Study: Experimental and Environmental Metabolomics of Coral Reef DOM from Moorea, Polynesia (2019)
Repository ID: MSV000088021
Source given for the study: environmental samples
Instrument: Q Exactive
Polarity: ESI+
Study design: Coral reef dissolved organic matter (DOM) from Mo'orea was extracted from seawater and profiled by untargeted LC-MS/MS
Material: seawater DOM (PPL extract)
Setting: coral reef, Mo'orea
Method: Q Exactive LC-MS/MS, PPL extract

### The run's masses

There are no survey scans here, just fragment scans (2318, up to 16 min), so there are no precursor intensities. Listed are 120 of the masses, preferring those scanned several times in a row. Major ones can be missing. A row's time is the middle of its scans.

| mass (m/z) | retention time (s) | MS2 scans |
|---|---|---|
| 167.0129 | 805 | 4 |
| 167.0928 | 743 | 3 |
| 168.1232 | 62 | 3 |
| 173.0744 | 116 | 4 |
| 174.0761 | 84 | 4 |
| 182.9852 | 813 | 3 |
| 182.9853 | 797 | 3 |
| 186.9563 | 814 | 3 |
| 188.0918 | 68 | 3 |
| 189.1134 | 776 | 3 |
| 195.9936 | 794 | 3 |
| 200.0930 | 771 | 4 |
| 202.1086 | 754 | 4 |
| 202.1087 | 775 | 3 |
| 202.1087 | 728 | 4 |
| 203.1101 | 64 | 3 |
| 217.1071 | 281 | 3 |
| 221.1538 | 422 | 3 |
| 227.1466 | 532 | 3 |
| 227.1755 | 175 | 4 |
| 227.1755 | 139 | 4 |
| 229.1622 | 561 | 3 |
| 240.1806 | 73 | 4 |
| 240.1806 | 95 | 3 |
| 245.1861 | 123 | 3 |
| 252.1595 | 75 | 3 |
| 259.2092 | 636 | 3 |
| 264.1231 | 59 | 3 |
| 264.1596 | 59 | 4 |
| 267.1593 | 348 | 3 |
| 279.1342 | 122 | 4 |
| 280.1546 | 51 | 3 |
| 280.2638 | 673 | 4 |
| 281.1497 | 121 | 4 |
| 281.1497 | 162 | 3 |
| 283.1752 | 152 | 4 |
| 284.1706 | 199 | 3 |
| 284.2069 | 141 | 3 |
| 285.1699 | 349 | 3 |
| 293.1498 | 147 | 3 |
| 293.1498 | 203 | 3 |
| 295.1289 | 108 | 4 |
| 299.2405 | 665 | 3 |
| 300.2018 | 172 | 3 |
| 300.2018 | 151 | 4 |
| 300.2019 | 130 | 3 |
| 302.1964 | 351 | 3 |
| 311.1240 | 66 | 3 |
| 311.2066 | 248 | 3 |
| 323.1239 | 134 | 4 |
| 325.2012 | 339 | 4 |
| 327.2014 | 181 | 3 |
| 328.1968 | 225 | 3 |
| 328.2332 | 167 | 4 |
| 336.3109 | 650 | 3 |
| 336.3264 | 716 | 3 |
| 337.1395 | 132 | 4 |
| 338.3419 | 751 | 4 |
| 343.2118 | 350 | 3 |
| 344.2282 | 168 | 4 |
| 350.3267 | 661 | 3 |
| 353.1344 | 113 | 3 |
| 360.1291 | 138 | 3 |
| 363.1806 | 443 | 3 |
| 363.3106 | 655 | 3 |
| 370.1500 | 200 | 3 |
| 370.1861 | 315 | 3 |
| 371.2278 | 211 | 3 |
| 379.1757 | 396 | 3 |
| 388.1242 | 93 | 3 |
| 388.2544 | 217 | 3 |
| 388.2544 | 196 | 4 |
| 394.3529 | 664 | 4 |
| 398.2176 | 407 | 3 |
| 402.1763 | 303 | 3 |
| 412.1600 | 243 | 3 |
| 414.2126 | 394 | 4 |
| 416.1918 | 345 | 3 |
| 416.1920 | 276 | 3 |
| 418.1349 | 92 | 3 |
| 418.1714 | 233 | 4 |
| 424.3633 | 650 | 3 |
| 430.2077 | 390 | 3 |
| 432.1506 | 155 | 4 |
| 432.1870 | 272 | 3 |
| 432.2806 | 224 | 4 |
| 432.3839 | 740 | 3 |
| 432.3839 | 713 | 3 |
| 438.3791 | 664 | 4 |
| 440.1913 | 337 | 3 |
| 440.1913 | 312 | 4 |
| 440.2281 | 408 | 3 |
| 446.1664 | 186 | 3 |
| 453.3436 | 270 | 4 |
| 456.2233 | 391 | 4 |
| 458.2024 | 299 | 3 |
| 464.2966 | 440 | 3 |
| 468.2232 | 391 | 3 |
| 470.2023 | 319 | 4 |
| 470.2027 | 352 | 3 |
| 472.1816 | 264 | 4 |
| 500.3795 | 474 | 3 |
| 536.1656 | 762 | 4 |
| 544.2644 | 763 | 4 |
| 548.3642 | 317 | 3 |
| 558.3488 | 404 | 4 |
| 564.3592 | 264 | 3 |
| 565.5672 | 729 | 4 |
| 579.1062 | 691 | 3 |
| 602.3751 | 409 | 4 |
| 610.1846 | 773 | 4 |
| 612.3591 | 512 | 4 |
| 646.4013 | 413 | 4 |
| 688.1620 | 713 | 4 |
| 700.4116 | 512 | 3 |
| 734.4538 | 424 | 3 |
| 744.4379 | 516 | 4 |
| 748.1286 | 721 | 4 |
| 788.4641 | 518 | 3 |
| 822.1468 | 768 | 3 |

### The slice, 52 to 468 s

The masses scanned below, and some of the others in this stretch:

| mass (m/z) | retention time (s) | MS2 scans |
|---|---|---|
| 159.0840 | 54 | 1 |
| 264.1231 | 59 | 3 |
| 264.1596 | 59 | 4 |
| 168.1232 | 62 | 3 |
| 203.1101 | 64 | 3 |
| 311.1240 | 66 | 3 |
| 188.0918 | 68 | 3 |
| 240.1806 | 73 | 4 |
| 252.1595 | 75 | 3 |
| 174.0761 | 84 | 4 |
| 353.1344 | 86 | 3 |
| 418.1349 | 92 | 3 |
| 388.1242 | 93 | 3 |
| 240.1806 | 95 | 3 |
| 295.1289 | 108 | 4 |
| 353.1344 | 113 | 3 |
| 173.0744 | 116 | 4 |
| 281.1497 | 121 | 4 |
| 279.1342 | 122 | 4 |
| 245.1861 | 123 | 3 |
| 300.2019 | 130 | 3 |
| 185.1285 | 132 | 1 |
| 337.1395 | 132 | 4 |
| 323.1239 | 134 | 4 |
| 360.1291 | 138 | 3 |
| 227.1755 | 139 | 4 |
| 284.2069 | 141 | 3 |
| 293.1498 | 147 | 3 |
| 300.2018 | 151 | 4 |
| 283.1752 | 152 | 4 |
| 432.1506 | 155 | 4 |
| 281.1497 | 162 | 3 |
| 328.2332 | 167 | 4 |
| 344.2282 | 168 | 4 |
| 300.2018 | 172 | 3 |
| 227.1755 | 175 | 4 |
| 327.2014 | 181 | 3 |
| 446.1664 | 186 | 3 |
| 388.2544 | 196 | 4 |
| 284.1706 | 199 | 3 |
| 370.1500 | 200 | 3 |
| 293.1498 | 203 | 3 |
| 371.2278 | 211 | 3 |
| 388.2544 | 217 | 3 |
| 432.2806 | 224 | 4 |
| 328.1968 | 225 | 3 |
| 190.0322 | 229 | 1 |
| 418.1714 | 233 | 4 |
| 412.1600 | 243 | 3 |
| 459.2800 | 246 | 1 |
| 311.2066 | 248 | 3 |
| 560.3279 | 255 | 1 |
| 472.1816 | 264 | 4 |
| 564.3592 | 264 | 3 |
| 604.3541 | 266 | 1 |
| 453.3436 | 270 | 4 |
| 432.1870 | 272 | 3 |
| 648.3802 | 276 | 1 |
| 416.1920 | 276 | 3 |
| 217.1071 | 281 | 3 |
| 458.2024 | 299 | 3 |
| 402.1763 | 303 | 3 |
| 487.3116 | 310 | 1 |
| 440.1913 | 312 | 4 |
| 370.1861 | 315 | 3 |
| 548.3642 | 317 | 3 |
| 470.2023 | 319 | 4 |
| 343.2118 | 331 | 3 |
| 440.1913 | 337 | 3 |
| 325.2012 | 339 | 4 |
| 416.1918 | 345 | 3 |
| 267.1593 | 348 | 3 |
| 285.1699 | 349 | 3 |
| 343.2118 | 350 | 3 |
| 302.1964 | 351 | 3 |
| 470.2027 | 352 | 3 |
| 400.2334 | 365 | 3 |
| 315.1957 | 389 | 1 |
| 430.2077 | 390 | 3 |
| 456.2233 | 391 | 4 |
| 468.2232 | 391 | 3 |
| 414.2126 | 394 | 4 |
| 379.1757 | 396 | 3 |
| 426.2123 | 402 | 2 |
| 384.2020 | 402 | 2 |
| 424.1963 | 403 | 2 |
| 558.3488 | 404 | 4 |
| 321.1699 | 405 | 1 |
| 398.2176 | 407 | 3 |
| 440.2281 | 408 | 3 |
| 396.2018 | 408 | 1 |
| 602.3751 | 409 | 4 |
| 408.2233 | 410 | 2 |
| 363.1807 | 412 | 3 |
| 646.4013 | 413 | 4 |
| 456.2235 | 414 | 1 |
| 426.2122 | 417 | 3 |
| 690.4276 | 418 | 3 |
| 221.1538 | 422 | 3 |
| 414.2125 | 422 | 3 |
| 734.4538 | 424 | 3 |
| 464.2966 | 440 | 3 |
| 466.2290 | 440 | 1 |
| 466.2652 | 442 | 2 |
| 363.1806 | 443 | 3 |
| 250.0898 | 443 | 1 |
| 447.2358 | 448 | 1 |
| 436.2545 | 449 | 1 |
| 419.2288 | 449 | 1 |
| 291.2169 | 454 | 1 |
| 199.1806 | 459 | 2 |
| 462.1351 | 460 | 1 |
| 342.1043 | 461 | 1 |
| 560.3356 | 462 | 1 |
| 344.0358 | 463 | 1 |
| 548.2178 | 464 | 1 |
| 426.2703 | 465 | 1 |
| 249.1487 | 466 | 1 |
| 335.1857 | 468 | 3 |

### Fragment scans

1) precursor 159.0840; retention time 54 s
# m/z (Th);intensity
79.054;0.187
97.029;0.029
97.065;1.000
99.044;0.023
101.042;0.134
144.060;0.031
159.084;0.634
Composition C8H15OS+; not identified further.
Structure candidates for C8H15OS [M]+, most likely first: dimethyl-[(E)-2-methyl-4-oxopent-2-enyl]sulfanium, CC(=O)C=C(C)C[S+](C)C: 0.23; CC(=O)C=CCC[S+](C)C (in silico): 0.05; not listed: 0.72
Peaks: 79.054 C6H7+; 97.065 C6H9O+ loss of C2H6S; 101.042 C5H9S+ loss of C3H6O; 159.084 C8H15OS+ (precursor)

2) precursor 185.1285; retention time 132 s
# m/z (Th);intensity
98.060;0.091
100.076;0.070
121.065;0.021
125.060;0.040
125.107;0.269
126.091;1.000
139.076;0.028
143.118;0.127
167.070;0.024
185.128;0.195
Composition C9H17N2O2+; not identified further.
Peaks: 98.060 C5H8NO+ loss of C4H9NO; 100.076 C5H10NO+ loss of C4H7NO; 125.060 C7H9O2+ loss of C2H8N2; 125.107 C7H13N2+ loss of C2H4O2; 126.091 C7H12NO+ loss of C2H5NO; 143.118 C7H15N2O+ loss of C2H2O; 185.128 C9H17N2O2+ (precursor)

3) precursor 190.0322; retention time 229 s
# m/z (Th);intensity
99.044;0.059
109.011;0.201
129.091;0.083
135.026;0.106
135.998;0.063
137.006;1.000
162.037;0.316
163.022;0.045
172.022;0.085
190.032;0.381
Composition C10H8NOS+; not identified further.
Peaks: 109.011 C6H5S+ loss of C4H3NO; 135.026 C8H7S+ loss of C2HNO; 137.006 C7H5OS+ loss of C3H3N; 162.037 C9H8NS+ loss of CO; 163.022 C9H7OS+ loss of HCN; 172.022 C10H6NS+ loss of H2O; 190.032 C10H8NOS+ (precursor)

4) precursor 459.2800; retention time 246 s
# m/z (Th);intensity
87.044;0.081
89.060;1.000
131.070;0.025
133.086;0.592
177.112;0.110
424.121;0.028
decaethylene glycol, OCCOCCOCCOCCOCCOCCOCCOCCOCCOCCO; C20H42O11, [M+H]+. No standard was run. Likely class: Organooxygen compounds.
Structure candidates for C20H42O11 [M+H]+, most likely first: decaethylene glycol, OCCOCCOCCOCCOCCOCCOCCOCCOCCOCCO: 0.90; not listed: 0.10
Peaks: 87.044 C4H7O2+; 89.060 C4H9O2+ (*CCOCCO); 133.086 C6H13O3+ (*CCOCCOCCO); 177.112 C8H17O4+ (*CCOCCOCCOCCO)

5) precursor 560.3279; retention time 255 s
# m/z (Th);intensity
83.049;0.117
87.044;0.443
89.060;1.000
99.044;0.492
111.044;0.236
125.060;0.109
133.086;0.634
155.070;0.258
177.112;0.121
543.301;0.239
Likely formula C24H46O13 ([M+NH4]+, ion C24H50NO13+).
Peaks: 83.049 C5H7O+; 87.044 C4H7O2+; 89.060 C4H9O2+; 99.044 C5H7O2+; 111.044 C6H7O2+; 125.060 C7H9O2+; 133.086 C6H13O3+; 155.070 C8H11O3+; 177.112 C8H17O4+; 543.301 C24H47O13+ loss of NH3

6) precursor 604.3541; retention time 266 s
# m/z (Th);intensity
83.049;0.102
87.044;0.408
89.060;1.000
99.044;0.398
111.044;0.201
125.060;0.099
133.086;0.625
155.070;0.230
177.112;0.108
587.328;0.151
Likely formula C26H50O14 ([M+NH4]+, ion C26H54NO14+).
Peaks: 83.049 C5H7O+; 87.044 C4H7O2+; 89.060 C4H9O2+; 99.044 C5H7O2+; 111.044 C6H7O2+; 125.060 C7H9O2+; 133.086 C6H13O3+; 155.070 C8H11O3+; 177.112 C8H17O4+; 587.328 C26H51O14+ loss of NH3

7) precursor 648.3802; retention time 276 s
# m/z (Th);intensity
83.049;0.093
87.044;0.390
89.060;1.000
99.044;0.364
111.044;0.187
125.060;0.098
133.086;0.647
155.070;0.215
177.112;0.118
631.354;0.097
Likely formula C28H54O15 ([M+NH4]+, ion C28H58NO15+).
Structure candidates for C28H54O15 [M+NH4]+, most likely first: OCCOCCOCCOCCOCCOCCOC1COC2C(OCCOCCOCCOCCOCCO)COC12 (in silico): 0.14; not listed: 0.86
Peaks: 83.049 C5H7O+; 87.044 C4H7O2+; 89.060 C4H9O2+; 99.044 C5H7O2+; 111.044 C6H7O2+; 125.060 C7H9O2+; 133.086 C6H13O3+; 155.070 C8H11O3+; 177.112 C8H17O4+; 631.354 C28H55O15+ loss of NH3

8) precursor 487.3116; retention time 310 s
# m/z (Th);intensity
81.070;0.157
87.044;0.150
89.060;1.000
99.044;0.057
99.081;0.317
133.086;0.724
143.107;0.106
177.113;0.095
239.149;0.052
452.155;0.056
Likely formula C22H46O11 ([M+H]+, ion C22H47O11+). Likely class: Organooxygen compounds.
Peaks: 81.070 C6H9+; 87.044 C4H7O2+; 89.060 C4H9O2+; 99.044 C5H7O2+; 99.081 C6H11O+; 133.086 C6H13O3+; 143.107 C8H15O2+; 177.113 C8H17O4+; 239.149 C10H23O6+

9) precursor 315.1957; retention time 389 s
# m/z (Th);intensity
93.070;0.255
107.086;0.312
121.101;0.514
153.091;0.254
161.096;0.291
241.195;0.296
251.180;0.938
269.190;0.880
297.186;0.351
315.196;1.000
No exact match. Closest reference: 7-hydroxy-1,4a-dimethyl-9-oxo-7-propan-2-yl-2,3,4,4b,5,6,10,10a-octahydrophenanthrene-1-carboxylic acid, CC(C)C1(O)C=C2C(=O)CC3C(C)(C(=O)O)CCCC3(C)C2CC1 ([M+H-H2O]+ 317.2111), shifted by -2.0157 (-H2). That gives C20H27O3+. Treat the relationship as a lead only.
Peaks: 93.070 C7H9+; 107.086 C8H11+; 121.101 C9H13+; 161.096 C11H13O+; 241.195 C18H25+ loss of C2H2O3; 251.180 C19H23+ loss of CH2O2 + H2O; 269.190 C19H25O+ loss of CH2O2; 297.186 C20H25O2+ loss of H2O; 315.196 C20H27O3+ (precursor)

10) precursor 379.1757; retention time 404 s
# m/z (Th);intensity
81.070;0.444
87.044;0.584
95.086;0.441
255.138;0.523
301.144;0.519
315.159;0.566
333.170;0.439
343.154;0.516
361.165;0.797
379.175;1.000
Composition C20H27O7+; not identified further.
Peaks: 81.070 C6H9+; 87.044 C4H7O2+; 95.086 C7H11+; 255.138 C17H19O2+; 301.144 C18H21O4+ loss of C2H6O3; 315.159 C19H23O4+ loss of CH2O2 + H2O; 333.170 C19H25O5+ loss of CH2O2; 343.154 C20H23O5+ loss of 2 H2O; 361.165 C20H25O6+ loss of H2O; 379.175 C20H27O7+ (precursor)

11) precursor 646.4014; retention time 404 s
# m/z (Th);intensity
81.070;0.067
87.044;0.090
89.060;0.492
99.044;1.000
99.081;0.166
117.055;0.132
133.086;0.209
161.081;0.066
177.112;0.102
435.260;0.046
Likely formula C29H56O14 ([M+NH4]+, ion C29H60NO14+). Likely class: Carboxylic acids and derivatives.
Structure candidates for C29H56O14 [M+NH4]+, most likely first: C#CCOCCOCCOCCOCCOCCOCCOCCOCCOCCOCCOCCOCCOCCO: 0.21; not listed: 0.79
Peaks: 81.070 C6H9+; 87.044 C4H7O2+; 89.060 C4H9O2+; 99.044 C5H7O2+; 99.081 C6H11O+; 117.055 C5H9O3+; 133.086 C6H13O3+; 161.081 C7H13O4+; 177.112 C8H17O4+

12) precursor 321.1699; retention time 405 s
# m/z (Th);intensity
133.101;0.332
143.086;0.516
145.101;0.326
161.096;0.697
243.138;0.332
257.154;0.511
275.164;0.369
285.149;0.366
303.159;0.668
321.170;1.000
Composition C18H25O5+; not identified further.
Peaks: 133.101 C10H13+; 143.086 C11H11+; 145.101 C11H13+; 161.096 C11H13O+; 243.138 C16H19O2+ loss of C2H6O3; 257.154 C17H21O2+ loss of CH2O2 + H2O; 275.164 C17H23O3+ loss of CH2O2; 285.149 C18H21O3+ loss of 2 H2O; 303.159 C18H23O4+ loss of H2O; 321.170 C18H25O5+ (precursor)

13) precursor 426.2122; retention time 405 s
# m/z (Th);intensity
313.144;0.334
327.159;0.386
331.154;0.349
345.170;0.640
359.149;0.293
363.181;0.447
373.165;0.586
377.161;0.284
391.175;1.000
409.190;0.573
Likely formula C21H28O8 ([M+NH4]+, ion C21H32NO8+).
Peaks: 313.144 C19H21O4+; 327.159 C20H23O4+; 331.154 C19H23O5+; 345.170 C20H25O5+; 359.149 C20H23O6+; 363.181 C20H27O6+ loss of CH5NO2; 373.165 C21H25O6+ loss of 2 H2O + NH3; 391.175 C21H27O7+ loss of H2O + NH3

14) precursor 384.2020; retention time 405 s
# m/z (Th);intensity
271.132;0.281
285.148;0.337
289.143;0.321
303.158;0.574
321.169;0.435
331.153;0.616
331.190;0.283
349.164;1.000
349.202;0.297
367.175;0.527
Likely formula C19H26O7 ([M+NH4]+, ion C19H30NO7+).
Peaks: 271.132 C17H19O3+; 285.148 C18H21O3+; 289.143 C17H21O4+; 321.169 C18H25O5+ loss of CH5NO2; 349.164 C19H25O6+ loss of H2O + NH3; 367.175 C19H27O7+ loss of NH3

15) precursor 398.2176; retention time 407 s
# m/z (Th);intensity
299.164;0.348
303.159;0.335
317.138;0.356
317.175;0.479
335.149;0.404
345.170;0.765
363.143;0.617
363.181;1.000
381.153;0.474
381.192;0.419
Likely formula C20H28O7 ([M+NH4]+, ion C20H32NO7+).
Peaks: 299.164 C19H23O3+; 303.159 C18H23O4+; 317.138 C18H21O5+; 317.175 C19H25O4+; 335.149 C18H23O6+; 345.170 C20H25O5+ loss of 2 H2O + NH3; 363.181 C20H27O6+ loss of H2O + NH3; 381.192 C20H29O7+ loss of NH3

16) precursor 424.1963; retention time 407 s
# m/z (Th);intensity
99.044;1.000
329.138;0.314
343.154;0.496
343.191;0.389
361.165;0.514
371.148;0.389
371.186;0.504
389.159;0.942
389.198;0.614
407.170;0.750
Likely formula C21H26O8 ([M+NH4]+, ion C21H30NO8+).
Peaks: 99.044 C5H7O2+; 329.138 C19H21O5+; 343.154 C20H23O5+; 361.165 C20H25O6+ loss of CH5NO2; 389.159 C21H25O7+ loss of H2O + NH3; 407.170 C21H27O8+ loss of NH3

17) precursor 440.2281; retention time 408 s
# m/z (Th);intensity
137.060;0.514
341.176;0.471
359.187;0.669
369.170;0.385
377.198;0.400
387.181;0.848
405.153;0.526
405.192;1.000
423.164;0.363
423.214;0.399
Likely formula C22H30O8 ([M+NH4]+, ion C22H34NO8+).
Peaks: 137.060 C8H9O2+; 341.176 C21H25O4+; 359.187 C21H27O5+; 369.170 C22H25O5+; 387.181 C22H27O6+ loss of 2 H2O + NH3; 405.192 C22H29O7+ loss of H2O + NH3

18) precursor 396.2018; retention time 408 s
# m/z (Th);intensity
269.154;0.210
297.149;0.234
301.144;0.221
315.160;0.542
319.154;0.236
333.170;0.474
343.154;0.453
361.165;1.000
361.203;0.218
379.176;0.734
Likely formula C20H26O7 ([M+NH4]+, ion C20H30NO7+).
Peaks: 269.154 C18H21O2+; 297.149 C19H21O3+; 301.144 C18H21O4+; 315.160 C19H23O4+; 319.154 C18H23O5+ loss of C2H7NO2; 333.170 C19H25O5+ loss of CH5NO2; 343.154 C20H23O5+ loss of 2 H2O + NH3; 361.165 C20H25O6+ loss of H2O + NH3; 379.176 C20H27O7+ loss of NH3

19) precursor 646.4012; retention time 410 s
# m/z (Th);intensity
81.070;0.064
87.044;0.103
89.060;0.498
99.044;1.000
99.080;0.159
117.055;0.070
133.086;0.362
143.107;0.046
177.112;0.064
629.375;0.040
Likely formula C29H56O14 ([M+NH4]+, ion C29H60NO14+). Likely class: Carboxylic acids and derivatives.
Structure candidates for C29H56O14 [M+NH4]+, most likely first: C#CCOCCOCCOCCOCCOCCOCCOCCOCCOCCOCCOCCOCCOCCO: 0.21; not listed: 0.79
Peaks: 81.070 C6H9+; 87.044 C4H7O2+; 89.060 C4H9O2+; 99.044 C5H7O2+; 99.080 C6H11O+; 117.055 C5H9O3+; 133.086 C6H13O3+; 143.107 C8H15O2+; 177.112 C8H17O4+; 629.375 C29H57O14+ loss of NH3

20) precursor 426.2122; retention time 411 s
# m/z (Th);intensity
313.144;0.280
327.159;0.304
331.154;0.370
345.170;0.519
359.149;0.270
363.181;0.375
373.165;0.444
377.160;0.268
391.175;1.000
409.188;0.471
Likely formula C21H28O8 ([M+NH4]+, ion C21H32NO8+).
Peaks: 313.144 C19H21O4+; 327.159 C20H23O4+; 331.154 C19H23O5+; 345.170 C20H25O5+; 359.149 C20H23O6+; 363.181 C20H27O6+ loss of CH5NO2; 373.165 C21H25O6+ loss of 2 H2O + NH3; 377.160 C20H25O7+; 391.175 C21H27O7+ loss of H2O + NH3

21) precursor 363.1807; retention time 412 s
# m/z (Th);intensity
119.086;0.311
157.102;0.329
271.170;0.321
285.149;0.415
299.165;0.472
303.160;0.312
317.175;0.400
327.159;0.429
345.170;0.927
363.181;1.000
Comes out with scan 15, and together they fit one molecule, C20H28O7, as [M+NH4]+ there and [M+H-H2O]+ here. The ion is then C20H27O6+.
Peaks: 119.086 C9H11+; 157.102 C12H13+; 271.170 C18H23O2+ loss of C2H4O4; 285.149 C18H21O3+ loss of C2H6O3; 299.165 C19H23O3+ loss of CH2O2 + H2O; 303.160 C18H23O4+ loss of C2H4O2; 317.175 C19H25O4+ loss of CH2O2; 327.159 C20H23O4+ loss of 2 H2O; 345.170 C20H25O5+ loss of H2O; 363.181 C20H27O6+ (precursor)

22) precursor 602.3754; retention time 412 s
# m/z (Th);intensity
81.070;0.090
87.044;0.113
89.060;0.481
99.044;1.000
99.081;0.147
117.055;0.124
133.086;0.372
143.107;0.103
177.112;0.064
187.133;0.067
Likely formula C27H52O13 ([M+NH4]+, ion C27H56NO13+).
Peaks: 81.070 C6H9+; 87.044 C4H7O2+; 89.060 C4H9O2+; 99.044 C5H7O2+; 99.081 C6H11O+; 117.055 C5H9O3+; 133.086 C6H13O3+; 143.107 C8H15O2+; 177.112 C8H17O4+; 187.133 C10H19O3+

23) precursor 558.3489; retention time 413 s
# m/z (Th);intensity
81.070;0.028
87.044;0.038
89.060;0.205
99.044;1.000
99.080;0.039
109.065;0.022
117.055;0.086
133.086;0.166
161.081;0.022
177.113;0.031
Likely formula C25H48O12 ([M+NH4]+, ion C25H52NO12+). Likely class: Carboxylic acids and derivatives.
Peaks: 89.060 C4H9O2+; 99.044 C5H7O2+; 117.055 C5H9O3+; 133.086 C6H13O3+

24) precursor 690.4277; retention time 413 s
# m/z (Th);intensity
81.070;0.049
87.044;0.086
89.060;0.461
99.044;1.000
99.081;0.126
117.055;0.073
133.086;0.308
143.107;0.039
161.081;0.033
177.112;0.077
Likely formula C31H60O15 ([M+NH4]+, ion C31H64NO15+). Likely class: Organooxygen compounds.
Structure candidates for C31H60O15 [M+NH4]+, most likely first: C#CCOCCOCCOCCOCCOCCOCCOCCOCCOCCOCCOCCOCCOCCOCCO: 0.19; C=CC(=O)OCCOCCOCCOCCOCCOCCOCCOCCOCCOCCOCCOCCOCCOCC: 0.06; not listed: 0.75
Peaks: 81.070 C6H9+; 87.044 C4H7O2+; 89.060 C4H9O2+; 99.044 C5H7O2+; 99.081 C6H11O+; 117.055 C5H9O3+; 133.086 C6H13O3+; 177.112 C8H17O4+

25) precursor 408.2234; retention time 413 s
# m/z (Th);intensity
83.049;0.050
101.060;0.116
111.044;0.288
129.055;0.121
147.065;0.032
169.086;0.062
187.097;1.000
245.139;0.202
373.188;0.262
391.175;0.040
Likely formula C18H30O9 ([M+NH4]+, ion C18H34NO9+). Likely class: Carboxylic acids and derivatives.
Structure candidates for C18H30O9 [M+NH4]+, most likely first: CC(COC(=O)CCCCC(=O)O)OCC(C)OC(=O)CCCCC(=O)O: 0.19; CC(COCC(C)OC(=O)CCCCC(=O)O)OC(=O)CCCCC(=O)O (in silico): 0.08; not listed: 0.73
Peaks: 83.049 C5H7O+; 101.060 C5H9O2+; 111.044 C6H7O2+; 129.055 C6H9O3+; 169.086 C9H13O3+; 187.097 C9H15O4+; 245.139 C12H21O5+

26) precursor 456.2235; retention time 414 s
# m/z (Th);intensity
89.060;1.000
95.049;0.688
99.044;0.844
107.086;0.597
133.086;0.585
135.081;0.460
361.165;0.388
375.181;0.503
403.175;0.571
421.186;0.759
Likely formula C22H30O9 ([M+NH4]+, ion C22H34NO9+).
Peaks: 89.060 C4H9O2+; 95.049 C6H7O+; 99.044 C5H7O2+; 107.086 C8H11+; 133.086 C6H13O3+; 135.081 C9H11O+; 361.165 C20H25O6+; 375.181 C21H27O6+; 403.175 C22H27O7+ loss of 2 H2O + NH3; 421.186 C22H29O8+ loss of H2O + NH3

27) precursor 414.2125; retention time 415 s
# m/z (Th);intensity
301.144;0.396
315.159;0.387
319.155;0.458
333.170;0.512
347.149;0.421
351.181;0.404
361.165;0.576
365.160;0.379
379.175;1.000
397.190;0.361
Likely formula C20H28O8 ([M+NH4]+, ion C20H32NO8+).
Peaks: 301.144 C18H21O4+; 315.159 C19H23O4+; 319.155 C18H23O5+; 333.170 C19H25O5+; 347.149 C19H23O6+; 351.181 C19H27O6+ loss of CH5NO2; 361.165 C20H25O6+ loss of 2 H2O + NH3; 365.160 C19H25O7+; 379.175 C20H27O7+ loss of H2O + NH3

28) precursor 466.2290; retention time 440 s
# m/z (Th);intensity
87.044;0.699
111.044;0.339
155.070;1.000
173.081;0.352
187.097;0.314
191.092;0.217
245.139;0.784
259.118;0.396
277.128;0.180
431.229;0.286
Likely formula C20H32O11 ([M+NH4]+, ion C20H36NO11+).
Structure candidates for C20H32O11 [M+NH4]+, most likely first: CC(O)CC(=O)OC(C)CC(=O)OC(C)CC(=O)OC(C)CC(=O)OC(C)CC(=O)O: 0.34; not listed: 0.66
Peaks: 87.044 C4H7O2+; 111.044 C6H7O2+; 155.070 C8H11O3+; 173.081 C8H13O4+; 187.097 C9H15O4+; 191.092 C8H15O5+; 245.139 C12H21O5+; 259.118 C12H19O6+; 277.128 C12H21O7+

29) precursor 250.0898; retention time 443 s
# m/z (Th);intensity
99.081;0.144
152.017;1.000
Likely formula C13H15NO2S ([M+H]+, ion C13H16NO2S+).
Peaks: 99.081 C6H11O+; 152.017 C7H6NOS+ loss of C6H10O

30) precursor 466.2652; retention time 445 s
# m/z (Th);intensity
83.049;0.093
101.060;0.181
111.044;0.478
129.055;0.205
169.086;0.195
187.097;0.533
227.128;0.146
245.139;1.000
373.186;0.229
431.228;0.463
Likely formula C21H36O10 ([M+NH4]+, ion C21H40NO10+).
Peaks: 83.049 C5H7O+; 101.060 C5H9O2+; 111.044 C6H7O2+; 129.055 C6H9O3+; 169.086 C9H13O3+; 187.097 C9H15O4+; 227.128 C12H19O4+; 245.139 C12H21O5+; 373.186 C18H29O8+; 431.228 C21H35O9+ loss of H2O + NH3

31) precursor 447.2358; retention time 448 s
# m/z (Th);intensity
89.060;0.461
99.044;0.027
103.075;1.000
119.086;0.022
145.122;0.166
By mass alone: 145.122 C8H17O2+, 103.075 C5H11O2+, 89.060 C4H9O2+. Possible markers: 89.060 (polyethylene glycol unit). Tentative formulas, best first: C23H36NaO7+, score 0.28. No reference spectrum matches.

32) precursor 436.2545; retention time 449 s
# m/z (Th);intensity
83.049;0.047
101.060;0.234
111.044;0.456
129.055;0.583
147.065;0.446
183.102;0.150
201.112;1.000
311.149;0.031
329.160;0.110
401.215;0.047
[M+NH4]+ of C20H34O9; best candidate, uncertain: (AA-BD)2 linear, O=C(O)CCCCC(=O)OCCCCOC(=O)CCCCC(=O)OCCCCO. Likely class: Hydroxy acids and derivatives.
Structure candidates for C20H34O9 [M+NH4]+, most likely first: (AA-BD)2 linear, O=C(O)CCCCC(=O)OCCCCOC(=O)CCCCC(=O)OCCCCO: 0.63; not listed: 0.37
Peaks: 83.049 C5H7O+; 101.060 C5H9O2+; 111.044 C6H7O2+; 129.055 C6H9O3+; 147.065 C6H11O4+; 183.102 C10H15O3+; 201.112 C10H17O4+

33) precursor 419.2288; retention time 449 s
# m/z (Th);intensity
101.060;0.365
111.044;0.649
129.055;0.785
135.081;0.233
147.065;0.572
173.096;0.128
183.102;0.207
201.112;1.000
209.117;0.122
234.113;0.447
Comes out with scan 32, and the two masses fit one molecule, C20H34O9, as [M+NH4]+ there and [M+H]+ here. [M+H]+ of C20H34O9; best candidate, uncertain: (AA-BD)2 linear, O=C(O)CCCCC(=O)OCCCCOC(=O)CCCCC(=O)OCCCCO.
Structure candidates for C20H34O9 [M+H]+, most likely first: (AA-BD)2 linear, O=C(O)CCCCC(=O)OCCCCOC(=O)CCCCC(=O)OCCCCO: 0.58; not listed: 0.42
Peaks: 101.060 C5H9O2+; 111.044 C6H7O2+; 129.055 C6H9O3+; 135.081 C9H11O+; 147.065 C6H11O4+; 173.096 C12H13O+; 183.102 C10H15O3+; 201.112 C10H17O4+; 209.117 C12H17O3+

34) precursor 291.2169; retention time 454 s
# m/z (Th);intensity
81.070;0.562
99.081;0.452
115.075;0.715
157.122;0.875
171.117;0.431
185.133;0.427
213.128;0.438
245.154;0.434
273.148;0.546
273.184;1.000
Best ion formula, uncertain: C15H31O5+. This scan alone may not settle the call.
Peaks: 81.070 C6H9+; 99.081 C6H11O+; 115.075 C6H11O2+; 157.122 C9H17O2+

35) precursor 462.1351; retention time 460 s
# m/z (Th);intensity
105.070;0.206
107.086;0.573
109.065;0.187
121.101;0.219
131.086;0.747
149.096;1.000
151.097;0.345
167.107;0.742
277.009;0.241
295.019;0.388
By mass alone: 167.107 C10H15O2+, 151.097 C6H15O4+, 149.096 C10H13O+, 131.086 C10H11+, 121.101 C9H13+, 109.065 C7H9O+, 107.086 C8H11+, 105.070 C8H9+. Formula: undetermined. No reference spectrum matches.

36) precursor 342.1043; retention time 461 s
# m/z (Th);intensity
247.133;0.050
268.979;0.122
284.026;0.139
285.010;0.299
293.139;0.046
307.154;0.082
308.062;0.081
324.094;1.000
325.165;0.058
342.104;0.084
Precursor loses H2O to 324.094. Tentative formulas, best first: C21H13FN3O+, score 0.63. If right, neutral C21H12FN3O, [M+H]+. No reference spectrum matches.

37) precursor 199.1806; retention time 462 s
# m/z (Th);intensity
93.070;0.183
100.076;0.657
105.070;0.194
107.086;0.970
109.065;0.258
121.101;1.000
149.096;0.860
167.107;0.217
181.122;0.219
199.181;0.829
Likely formula C11H22N2O ([M+H]+, ion C11H23N2O+).
Peaks: 93.070 C7H9+; 100.076 C5H10NO+ loss of C6H13N; 105.070 C8H9+; 107.086 C8H11+; 109.065 C7H9O+; 121.101 C9H13+; 199.181 C11H23N2O+ (precursor)

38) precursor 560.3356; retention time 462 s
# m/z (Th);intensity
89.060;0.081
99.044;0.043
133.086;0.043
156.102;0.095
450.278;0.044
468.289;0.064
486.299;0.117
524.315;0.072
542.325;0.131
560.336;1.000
Precursor loses H2O to 542.325, 2 H2O to 524.315. Tentative formulas, best first: C28H51NO8P+, score 0.81. If right, neutral C28H50NO8P, [M+H]+. If C28H51NO8P+: fragment formulas: 542.325 C28H49NO7P+, 524.315 C28H47NO6P+, 486.299 C25H45NO6P+, 468.289 C25H43NO5P+, 450.278 C25H41NO4P+, 156.102 C8H14NO2+, 99.044 C5H7O2+. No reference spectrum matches.

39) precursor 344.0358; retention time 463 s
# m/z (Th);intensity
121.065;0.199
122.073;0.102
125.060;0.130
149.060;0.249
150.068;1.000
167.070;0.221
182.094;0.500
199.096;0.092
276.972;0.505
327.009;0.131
Precursor loses NH3 to 327.009. By mass alone: 125.060 C7H9O2+, 121.065 C8H9O+. Tentative formulas, best first: C14H15ClNO5S+, score 0.39. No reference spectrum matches.

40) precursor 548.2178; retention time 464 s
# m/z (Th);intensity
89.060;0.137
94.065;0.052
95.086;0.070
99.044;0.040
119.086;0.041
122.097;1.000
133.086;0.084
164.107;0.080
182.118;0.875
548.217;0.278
By mass alone: 164.107 C10H14NO+, 133.086 C6H13O3+, 122.097 C8H12N+, 95.086 C7H11+, 94.065 C6H8N+, 89.060 C4H9O2+. Tentative formulas, best first: C24H40NO9P2+, score 0.46; C20H38NO16+, score 0.34. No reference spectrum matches.

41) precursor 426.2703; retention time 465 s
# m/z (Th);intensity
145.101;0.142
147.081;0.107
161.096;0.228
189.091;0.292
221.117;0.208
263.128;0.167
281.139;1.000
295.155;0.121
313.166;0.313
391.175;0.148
Best ion formula, uncertain: C19H40NO9+. The call may need more than this one scan.

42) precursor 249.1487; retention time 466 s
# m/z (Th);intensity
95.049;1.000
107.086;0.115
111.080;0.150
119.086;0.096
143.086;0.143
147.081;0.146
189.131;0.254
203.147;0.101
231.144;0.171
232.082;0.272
By mass alone: 143.086 C11H11+, 119.086 C9H11+, 111.080 C7H11O+, 107.086 C8H11+, 95.049 C6H7O+. Tentative formulas, best first: C15H21O3+, score 0.19. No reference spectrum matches.

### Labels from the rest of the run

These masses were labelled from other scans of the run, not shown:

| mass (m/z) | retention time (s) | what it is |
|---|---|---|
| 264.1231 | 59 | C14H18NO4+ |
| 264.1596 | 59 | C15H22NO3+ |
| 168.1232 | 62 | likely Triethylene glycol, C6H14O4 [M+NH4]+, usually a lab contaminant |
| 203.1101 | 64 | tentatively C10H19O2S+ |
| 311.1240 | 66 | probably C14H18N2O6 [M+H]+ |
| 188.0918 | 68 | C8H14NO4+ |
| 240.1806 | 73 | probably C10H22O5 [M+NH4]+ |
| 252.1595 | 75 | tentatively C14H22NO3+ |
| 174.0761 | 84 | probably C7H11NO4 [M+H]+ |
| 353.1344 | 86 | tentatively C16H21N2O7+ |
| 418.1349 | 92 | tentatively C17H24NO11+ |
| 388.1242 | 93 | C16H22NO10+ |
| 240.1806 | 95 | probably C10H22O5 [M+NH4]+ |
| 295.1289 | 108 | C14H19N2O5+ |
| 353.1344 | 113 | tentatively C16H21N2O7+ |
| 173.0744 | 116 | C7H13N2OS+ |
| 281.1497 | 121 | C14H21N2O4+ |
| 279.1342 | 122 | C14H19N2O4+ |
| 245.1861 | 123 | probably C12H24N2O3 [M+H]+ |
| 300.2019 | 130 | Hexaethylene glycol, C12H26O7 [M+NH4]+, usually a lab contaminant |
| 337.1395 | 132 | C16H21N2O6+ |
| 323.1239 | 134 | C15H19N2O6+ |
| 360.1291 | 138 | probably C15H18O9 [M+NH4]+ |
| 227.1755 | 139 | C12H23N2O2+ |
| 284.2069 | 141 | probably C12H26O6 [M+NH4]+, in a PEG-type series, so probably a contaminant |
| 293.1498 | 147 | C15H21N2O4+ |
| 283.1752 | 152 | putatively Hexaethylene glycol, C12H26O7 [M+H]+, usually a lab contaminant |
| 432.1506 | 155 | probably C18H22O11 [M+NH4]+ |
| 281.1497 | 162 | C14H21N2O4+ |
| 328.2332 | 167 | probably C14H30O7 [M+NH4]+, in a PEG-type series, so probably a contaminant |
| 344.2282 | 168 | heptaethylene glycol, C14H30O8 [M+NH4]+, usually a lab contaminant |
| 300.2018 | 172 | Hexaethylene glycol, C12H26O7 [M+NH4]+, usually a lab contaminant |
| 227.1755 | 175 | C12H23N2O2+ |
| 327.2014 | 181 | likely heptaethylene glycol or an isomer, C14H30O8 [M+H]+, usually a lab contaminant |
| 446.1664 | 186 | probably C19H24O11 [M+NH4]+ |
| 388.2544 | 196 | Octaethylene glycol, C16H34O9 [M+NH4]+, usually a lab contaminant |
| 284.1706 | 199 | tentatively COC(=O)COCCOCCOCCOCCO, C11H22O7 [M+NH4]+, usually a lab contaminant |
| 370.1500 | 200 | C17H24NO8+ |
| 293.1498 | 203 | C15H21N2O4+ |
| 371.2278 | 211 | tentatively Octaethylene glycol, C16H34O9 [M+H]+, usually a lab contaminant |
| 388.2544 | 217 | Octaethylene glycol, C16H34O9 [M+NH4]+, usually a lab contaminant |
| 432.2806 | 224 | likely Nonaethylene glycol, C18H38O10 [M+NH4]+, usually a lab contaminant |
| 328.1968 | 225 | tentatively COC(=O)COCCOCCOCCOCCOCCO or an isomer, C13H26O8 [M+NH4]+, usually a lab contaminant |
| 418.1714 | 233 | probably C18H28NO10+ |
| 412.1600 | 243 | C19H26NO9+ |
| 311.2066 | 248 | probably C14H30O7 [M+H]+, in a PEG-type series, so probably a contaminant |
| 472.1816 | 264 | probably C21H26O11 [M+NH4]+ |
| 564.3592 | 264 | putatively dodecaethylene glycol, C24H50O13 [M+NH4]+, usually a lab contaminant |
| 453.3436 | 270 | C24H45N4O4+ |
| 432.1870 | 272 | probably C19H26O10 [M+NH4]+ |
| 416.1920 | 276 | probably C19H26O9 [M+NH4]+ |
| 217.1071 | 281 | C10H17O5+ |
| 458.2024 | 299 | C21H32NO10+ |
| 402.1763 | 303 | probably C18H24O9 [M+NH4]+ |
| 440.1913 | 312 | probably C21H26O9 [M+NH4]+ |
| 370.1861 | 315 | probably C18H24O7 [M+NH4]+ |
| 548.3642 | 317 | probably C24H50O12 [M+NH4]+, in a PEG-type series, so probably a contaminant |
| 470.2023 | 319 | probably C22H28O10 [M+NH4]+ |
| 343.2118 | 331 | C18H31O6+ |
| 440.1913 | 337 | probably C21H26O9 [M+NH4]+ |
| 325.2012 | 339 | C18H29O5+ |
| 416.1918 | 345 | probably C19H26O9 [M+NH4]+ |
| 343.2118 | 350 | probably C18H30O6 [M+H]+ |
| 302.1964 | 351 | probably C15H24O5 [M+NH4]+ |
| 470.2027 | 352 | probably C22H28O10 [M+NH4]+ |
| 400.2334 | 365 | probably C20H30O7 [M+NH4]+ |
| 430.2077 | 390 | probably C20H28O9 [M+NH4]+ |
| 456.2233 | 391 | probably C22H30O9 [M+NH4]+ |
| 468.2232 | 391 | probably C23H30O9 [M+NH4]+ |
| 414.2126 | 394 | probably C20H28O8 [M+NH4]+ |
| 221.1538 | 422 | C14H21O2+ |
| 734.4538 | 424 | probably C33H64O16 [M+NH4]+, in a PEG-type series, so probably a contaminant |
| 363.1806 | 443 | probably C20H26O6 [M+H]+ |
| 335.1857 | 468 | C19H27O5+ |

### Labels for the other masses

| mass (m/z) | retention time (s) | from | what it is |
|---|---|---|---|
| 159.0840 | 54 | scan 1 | C8H15OS+ |
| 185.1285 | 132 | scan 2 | C9H17N2O2+ |
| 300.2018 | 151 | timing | probably [M+NH4]+ of the molecule that gives 283.1752 (putatively Hexaethylene glycol), usually a lab contaminant |
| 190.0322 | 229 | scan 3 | C10H8NOS+ |
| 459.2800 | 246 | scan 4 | decaethylene glycol, C20H42O11 [M+H]+, usually a lab contaminant |
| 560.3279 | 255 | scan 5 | probably C24H46O13 [M+NH4]+ |
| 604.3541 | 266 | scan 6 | probably C26H50O14 [M+NH4]+ |
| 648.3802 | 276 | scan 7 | probably C28H54O15 [M+NH4]+ |
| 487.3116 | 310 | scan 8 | probably C22H46O11 [M+H]+, in a PEG-type series, so probably a contaminant |
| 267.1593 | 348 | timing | probably [M+H-H2O]+ of the molecule that gives 302.1964 (C15H24O5) |
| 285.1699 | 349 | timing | probably [M+H]+ of the molecule that gives 302.1964 (C15H24O5) |
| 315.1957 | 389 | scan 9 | C20H27O3+ |
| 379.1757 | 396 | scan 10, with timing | probably [M+H-H2O]+ of the molecule that gives 414.2126 (C20H28O8) |
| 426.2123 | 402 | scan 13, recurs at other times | probably C21H28O8 [M+NH4]+ (perhaps background, or a peak's tail) |
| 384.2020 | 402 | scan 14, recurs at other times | probably C19H26O7 [M+NH4]+ (perhaps background, or a peak's tail) |
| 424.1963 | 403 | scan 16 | probably C21H26O8 [M+NH4]+ |
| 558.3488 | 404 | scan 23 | probably C25H48O12 [M+NH4]+, in a PEG-type series, so probably a contaminant |
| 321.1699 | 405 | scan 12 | C18H25O5+ |
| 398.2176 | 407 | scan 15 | probably C20H28O7 [M+NH4]+ |
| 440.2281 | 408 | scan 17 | probably C22H30O8 [M+NH4]+ |
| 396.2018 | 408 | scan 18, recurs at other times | probably C20H26O7 [M+NH4]+ (perhaps background, or a peak's tail) |
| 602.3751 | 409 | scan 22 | probably C27H52O13 [M+NH4]+, in a PEG-type series, so probably a contaminant |
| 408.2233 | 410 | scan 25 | probably C18H30O9 [M+NH4]+ |
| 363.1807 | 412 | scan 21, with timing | probably [M+H-H2O]+ of the molecule that gives 398.2176 (C20H28O7) |
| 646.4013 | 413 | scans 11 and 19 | probably C29H56O14 [M+NH4]+, in a PEG-type series, so probably a contaminant |
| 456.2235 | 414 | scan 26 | probably C22H30O9 [M+NH4]+ |
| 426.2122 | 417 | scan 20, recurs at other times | probably C21H28O8 [M+NH4]+ (perhaps background, or a peak's tail) |
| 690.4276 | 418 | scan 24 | probably C31H60O15 [M+NH4]+, in a PEG-type series, so probably a contaminant |
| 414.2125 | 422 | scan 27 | probably C20H28O8 [M+NH4]+ |
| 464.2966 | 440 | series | probably a PEG-type polymer or detergent, one of a series with steps of C2H4O |
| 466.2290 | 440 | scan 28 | probably C20H32O11 [M+NH4]+ |
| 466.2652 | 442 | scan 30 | probably C21H36O10 [M+NH4]+ |
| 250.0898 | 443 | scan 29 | probably C13H15NO2S [M+H]+ |
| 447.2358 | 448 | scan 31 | unlabelled |
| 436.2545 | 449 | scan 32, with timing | probably [M+NH4]+ of the molecule that gives 419.2288 (tentatively (AA-BD)2 linear), usually a lab contaminant |
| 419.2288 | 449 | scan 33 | tentatively (AA-BD)2 linear, C20H34O9 [M+H]+, usually a lab contaminant |
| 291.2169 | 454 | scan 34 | tentatively C15H31O5+ |
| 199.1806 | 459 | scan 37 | probably C11H22N2O [M+H]+ |
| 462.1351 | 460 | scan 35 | unlabelled |
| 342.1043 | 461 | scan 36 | unlabelled |
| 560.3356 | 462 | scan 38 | unlabelled |
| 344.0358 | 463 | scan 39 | unlabelled |
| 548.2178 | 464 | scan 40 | unlabelled |
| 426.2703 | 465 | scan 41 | tentatively C19H40NO9+ |
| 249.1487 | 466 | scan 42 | unlabelled |

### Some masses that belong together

- At 152 s, 2 masses probably come from one molecule, putatively Hexaethylene glycol (C12H26O7), usually a lab contaminant: 283.1752 [M+H]+ and 300.2018 [M+NH4]+.
- At 351 s, 3 masses probably come from one molecule, C15H24O5: 302.1964 [M+NH4]+, 285.1699 [M+H]+ and 267.1593 [M+H-H2O]+.
- At 394 s, 2 masses probably come from one molecule, C20H28O8: 414.2126 [M+NH4]+ and 379.1757 [M+H-H2O]+.
- At 407 s, 2 masses probably come from one molecule, C20H28O7: 398.2176 [M+NH4]+ and 363.1807 [M+H-H2O]+.
- At 449 s, 2 masses probably come from one molecule, tentatively (AA-BD)2 linear (C20H34O9), usually a lab contaminant: 419.2288 [M+H]+ and 436.2545 [M+NH4]+.